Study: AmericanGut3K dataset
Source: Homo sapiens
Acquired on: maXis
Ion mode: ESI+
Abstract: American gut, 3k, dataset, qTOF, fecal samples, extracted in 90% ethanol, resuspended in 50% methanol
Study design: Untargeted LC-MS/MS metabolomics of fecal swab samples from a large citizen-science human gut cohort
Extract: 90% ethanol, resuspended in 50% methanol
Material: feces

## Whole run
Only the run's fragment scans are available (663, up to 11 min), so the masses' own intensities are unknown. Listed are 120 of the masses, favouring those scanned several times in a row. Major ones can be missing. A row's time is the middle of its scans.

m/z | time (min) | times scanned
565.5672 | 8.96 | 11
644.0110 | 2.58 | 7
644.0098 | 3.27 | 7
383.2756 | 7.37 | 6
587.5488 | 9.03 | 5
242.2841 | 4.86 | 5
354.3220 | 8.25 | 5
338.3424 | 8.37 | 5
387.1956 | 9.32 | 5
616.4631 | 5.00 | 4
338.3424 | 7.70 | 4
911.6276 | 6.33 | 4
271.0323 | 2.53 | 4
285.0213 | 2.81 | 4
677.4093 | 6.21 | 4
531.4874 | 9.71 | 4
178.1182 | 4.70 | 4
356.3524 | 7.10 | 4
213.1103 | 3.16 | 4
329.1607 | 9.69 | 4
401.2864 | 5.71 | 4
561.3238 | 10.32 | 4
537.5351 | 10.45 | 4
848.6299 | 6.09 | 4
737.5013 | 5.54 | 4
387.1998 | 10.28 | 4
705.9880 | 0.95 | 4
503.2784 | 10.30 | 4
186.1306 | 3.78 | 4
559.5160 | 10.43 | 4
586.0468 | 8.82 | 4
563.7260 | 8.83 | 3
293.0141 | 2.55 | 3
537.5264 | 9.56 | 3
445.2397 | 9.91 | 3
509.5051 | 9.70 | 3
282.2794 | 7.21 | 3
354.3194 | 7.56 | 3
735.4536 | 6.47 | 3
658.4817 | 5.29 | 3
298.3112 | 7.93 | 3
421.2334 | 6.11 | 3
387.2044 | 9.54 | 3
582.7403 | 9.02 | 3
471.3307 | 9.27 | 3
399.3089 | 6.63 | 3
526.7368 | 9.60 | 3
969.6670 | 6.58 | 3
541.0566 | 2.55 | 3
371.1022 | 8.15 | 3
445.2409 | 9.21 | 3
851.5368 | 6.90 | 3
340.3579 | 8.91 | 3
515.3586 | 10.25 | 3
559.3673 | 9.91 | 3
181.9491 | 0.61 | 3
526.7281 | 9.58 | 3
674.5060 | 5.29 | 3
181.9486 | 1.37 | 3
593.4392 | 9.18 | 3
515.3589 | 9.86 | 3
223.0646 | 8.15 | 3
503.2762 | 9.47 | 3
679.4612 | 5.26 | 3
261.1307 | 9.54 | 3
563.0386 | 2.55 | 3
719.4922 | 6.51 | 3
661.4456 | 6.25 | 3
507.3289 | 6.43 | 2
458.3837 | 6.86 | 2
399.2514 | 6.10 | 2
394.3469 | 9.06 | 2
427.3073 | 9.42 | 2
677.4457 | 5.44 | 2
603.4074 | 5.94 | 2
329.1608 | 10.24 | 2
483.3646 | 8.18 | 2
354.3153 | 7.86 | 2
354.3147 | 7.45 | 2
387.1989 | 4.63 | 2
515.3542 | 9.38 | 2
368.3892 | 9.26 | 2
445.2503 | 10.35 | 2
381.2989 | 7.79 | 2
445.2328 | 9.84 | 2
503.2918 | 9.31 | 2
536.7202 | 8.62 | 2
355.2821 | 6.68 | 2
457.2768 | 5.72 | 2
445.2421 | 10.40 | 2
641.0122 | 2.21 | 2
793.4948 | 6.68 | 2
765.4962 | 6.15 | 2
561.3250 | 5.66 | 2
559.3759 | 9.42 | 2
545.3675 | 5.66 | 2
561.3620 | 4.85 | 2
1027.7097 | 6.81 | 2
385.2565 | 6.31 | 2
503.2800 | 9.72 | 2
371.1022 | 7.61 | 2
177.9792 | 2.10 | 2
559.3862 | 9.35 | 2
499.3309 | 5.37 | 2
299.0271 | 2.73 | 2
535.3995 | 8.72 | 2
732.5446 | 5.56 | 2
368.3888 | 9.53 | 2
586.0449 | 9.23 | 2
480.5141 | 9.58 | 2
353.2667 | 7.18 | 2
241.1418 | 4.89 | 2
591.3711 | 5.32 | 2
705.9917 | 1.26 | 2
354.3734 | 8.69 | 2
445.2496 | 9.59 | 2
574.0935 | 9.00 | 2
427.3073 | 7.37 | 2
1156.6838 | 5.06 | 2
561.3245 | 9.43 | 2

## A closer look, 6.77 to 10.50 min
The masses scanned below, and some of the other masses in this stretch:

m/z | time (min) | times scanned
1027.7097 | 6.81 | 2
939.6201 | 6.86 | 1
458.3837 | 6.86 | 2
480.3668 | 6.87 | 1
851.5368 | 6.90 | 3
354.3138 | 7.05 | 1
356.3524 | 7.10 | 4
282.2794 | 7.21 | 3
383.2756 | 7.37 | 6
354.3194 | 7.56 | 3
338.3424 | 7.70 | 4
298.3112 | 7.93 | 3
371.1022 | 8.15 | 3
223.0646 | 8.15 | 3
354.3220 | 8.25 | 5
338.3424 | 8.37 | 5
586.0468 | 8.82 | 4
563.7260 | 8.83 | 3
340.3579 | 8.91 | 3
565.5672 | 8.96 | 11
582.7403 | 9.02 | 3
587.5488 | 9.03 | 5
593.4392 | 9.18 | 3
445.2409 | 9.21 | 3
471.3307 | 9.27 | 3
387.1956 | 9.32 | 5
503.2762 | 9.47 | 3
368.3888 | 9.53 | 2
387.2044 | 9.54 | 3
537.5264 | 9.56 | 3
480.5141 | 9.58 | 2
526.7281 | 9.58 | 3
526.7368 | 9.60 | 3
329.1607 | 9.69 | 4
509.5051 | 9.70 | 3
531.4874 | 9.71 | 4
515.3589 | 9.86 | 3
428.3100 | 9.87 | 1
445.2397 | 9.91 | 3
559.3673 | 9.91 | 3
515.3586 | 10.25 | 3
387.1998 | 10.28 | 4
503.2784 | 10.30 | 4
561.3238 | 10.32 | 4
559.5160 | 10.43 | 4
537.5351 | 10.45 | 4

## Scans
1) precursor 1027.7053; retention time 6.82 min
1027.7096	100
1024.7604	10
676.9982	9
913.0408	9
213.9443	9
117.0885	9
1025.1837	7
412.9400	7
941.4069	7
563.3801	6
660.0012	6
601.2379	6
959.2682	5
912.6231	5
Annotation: Best ion formula, uncertain: C51H104NaO18+. Another ion of the same compound would help confirm this.

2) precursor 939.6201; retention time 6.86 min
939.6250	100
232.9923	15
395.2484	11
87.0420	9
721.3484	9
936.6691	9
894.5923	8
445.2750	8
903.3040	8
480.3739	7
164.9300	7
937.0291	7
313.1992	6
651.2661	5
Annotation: Best ion formula, uncertain: C46H92NaO17+. Another ion of the same compound would help confirm this.

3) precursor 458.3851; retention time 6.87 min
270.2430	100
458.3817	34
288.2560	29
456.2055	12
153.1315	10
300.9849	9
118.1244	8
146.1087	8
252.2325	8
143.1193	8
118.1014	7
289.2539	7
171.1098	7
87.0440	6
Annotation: Best ion formula, uncertain: C26H52NO5+. (p = 0.70).
Annotated peaks:
  87.0440: C4H7O2+
  252.2325: C16H30NO+
  270.2430: C16H32NO2+
  458.3817: C26H52NO5+ (precursor)

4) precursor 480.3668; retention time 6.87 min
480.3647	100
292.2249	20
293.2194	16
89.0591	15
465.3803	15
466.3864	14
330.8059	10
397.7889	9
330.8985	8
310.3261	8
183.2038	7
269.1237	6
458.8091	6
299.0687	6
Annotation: Best ion formula, uncertain: C26H51NNaO5+. Another ion of the same compound would help confirm this.

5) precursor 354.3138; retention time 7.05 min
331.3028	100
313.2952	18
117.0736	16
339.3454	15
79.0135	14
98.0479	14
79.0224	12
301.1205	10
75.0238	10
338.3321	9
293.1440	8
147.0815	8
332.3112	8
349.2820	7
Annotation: Best ion formula, uncertain: C23H41NNa+. Another ion of the same compound would help confirm this. Much of the strong signal is not assigned to this ion.

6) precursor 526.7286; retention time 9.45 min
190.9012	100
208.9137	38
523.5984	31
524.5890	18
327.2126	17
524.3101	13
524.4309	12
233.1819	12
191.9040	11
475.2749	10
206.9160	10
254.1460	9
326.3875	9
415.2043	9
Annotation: Likely inorganic or metal-containing ion. This scan alone may not settle the call. (p = 0.62)

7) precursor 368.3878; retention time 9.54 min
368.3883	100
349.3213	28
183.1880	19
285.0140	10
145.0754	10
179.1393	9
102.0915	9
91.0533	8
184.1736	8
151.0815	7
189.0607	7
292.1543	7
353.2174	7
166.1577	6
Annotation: Best ion formula, uncertain: C24H50NO+. This scan alone may not settle the call.

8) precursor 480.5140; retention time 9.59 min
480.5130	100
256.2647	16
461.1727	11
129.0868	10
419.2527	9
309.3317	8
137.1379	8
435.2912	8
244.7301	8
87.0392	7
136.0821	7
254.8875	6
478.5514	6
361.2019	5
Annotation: Best ion formula, uncertain: C32H66NO+.

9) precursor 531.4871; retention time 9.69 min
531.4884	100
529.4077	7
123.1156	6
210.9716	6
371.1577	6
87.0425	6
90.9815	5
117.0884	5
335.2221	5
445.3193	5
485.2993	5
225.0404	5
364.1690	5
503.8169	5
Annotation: Best ion formula, uncertain: C32H64N2NaO2+. Another ion of the same compound would help confirm this.

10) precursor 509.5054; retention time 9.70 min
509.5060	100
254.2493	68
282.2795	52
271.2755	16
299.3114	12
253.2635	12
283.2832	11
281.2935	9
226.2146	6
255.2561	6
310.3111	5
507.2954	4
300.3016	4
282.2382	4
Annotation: Best ion formula, uncertain: C32H65N2O2+. This scan alone may not settle the call.

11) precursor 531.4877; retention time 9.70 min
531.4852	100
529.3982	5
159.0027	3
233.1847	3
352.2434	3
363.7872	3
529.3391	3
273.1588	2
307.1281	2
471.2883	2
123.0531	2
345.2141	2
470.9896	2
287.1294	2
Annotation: Best ion formula, uncertain: C32H64N2NaO2+. Another ion of the same compound would help confirm this.

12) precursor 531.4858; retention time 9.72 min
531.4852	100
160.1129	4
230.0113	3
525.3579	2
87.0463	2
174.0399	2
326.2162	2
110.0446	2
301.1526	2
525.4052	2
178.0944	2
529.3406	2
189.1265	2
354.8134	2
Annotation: Ion formula C32H64N2NaO2+; adduct and structure open. Another ion of the same compound would help confirm this.

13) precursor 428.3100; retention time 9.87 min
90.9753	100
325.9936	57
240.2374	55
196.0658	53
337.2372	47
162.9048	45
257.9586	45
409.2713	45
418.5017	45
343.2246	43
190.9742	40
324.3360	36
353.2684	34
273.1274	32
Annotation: Best ion formula, uncertain: C25H39N4O2+. The selected precursor is its M+1 isotope peak.

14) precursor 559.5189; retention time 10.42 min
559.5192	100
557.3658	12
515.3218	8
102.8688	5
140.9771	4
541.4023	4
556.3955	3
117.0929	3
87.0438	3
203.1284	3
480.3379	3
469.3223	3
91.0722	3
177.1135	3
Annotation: Best ion formula, uncertain: C34H68N2NaO2+. Another ion of the same compound would help confirm this.

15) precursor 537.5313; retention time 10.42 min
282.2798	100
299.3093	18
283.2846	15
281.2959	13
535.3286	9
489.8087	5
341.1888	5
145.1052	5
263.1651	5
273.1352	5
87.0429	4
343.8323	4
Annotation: C34H69N2O2+; most likely C34H68N2O2 as [M+H]+. No structure assigned. This scan alone may not settle the call. (p = 0.72).
Annotated peaks:
  87.0429: C4H7O2+
  281.2959: C18H37N2+
  282.2798: C18H36NO+
Structure candidates for C34H68N2O2 [M+H]+, most likely first:
  N-[2-(hexadecanoylamino)ethyl]hexadecanamide, CCCCCCCCCCCCCCCC(=O)NCCNC(=O)CCCCCCCCCCCCCCC, p=0.45
  none of these, p=0.55

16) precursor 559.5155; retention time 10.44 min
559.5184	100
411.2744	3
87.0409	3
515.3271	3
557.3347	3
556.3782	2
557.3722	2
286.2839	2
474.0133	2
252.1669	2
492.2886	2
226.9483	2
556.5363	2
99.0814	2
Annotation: Comes out with scan 15, and the two masses fit one molecule, C34H68N2O2, as [M+H]+ there and [M+Na]+ here. That would make the ion C34H68N2NaO2+.

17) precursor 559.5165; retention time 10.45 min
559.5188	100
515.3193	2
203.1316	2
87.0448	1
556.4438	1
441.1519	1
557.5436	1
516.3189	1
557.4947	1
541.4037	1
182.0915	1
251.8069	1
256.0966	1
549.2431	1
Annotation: Appears at about the same time as scan 15, and together they fit one molecule, C34H68N2O2, as [M+H]+ there and [M+Na]+ here. The ion is then C34H68N2NaO2+.

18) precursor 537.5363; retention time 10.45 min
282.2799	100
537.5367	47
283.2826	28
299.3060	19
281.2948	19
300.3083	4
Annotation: C34H69N2O2+; most likely C34H68N2O2 as [M+H]+. No structure assigned. This scan alone may not settle the call. (p = 0.93).
Annotated peaks:
  281.2948: C18H37N2+
  282.2799: C18H36NO+
  299.3060: C18H39N2O+
  537.5367: C34H69N2O2+ (precursor)
Structure candidates for C34H68N2O2 [M+H]+, most likely first:
  N-[2-(hexadecanoylamino)ethyl]hexadecanamide, CCCCCCCCCCCCCCCC(=O)NCCNC(=O)CCCCCCCCCCCCCCC, p=0.45
  none of these, p=0.55

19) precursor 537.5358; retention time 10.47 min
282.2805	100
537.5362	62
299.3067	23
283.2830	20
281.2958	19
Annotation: Ion formula C34H69N2O2+; adduct and structure open. This scan alone may not settle the call.

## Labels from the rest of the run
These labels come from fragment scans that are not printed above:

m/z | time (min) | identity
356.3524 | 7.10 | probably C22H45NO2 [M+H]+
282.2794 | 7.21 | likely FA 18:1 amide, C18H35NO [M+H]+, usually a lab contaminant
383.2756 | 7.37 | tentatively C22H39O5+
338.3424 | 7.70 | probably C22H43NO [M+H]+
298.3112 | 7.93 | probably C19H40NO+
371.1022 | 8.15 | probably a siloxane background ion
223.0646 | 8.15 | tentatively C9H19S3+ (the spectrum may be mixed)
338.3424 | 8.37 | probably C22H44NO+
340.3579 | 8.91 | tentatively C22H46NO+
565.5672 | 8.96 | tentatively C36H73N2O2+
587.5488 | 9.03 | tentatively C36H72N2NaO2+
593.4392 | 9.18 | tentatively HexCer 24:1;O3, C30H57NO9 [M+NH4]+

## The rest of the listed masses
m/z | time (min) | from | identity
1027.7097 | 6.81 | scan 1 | tentatively C51H104NaO18+
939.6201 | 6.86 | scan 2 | tentatively C46H92NaO17+
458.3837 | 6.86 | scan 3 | tentatively C26H52NO5+
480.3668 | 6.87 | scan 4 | tentatively C26H51NNaO5+
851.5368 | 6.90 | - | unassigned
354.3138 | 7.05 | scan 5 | tentatively C23H41NNa+ (the spectrum may be mixed)
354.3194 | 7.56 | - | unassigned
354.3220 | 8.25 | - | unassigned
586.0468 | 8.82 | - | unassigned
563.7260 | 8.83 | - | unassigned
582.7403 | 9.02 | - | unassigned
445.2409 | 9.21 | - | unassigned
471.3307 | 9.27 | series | likely an ethoxylated polymer, one of a series 44.026 Da apart in neutral mass
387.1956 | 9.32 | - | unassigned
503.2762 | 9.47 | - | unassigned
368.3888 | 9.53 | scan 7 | tentatively C24H50NO+
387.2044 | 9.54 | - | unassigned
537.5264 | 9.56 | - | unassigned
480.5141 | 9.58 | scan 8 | tentatively C32H66NO+
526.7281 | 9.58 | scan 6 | probably an inorganic or metal-containing ion
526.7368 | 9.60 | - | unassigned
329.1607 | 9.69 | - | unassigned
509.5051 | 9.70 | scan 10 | tentatively C32H65N2O2+
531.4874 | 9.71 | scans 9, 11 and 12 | tentatively C32H64N2NaO2+
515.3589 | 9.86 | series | likely an ethoxylated polymer, one of a series 44.026 Da apart in neutral mass
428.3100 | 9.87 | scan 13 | perhaps an isotope peak of C25H39N4O2+
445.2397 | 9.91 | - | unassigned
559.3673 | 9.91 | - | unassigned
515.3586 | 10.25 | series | likely an ethoxylated polymer, one of a series 44.026 Da apart in neutral mass
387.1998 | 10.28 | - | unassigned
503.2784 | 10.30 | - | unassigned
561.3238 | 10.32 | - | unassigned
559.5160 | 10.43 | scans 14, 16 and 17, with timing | probably [M+Na]+ of the molecule that gives 537.5351 (C34H68N2O2)
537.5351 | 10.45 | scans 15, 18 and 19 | probably C34H68N2O2 [M+H]+

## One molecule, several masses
- At 10.45 min, 2 masses probably come from one molecule, C34H68N2O2: 537.5351 [M+H]+ and 559.5160 [M+Na]+.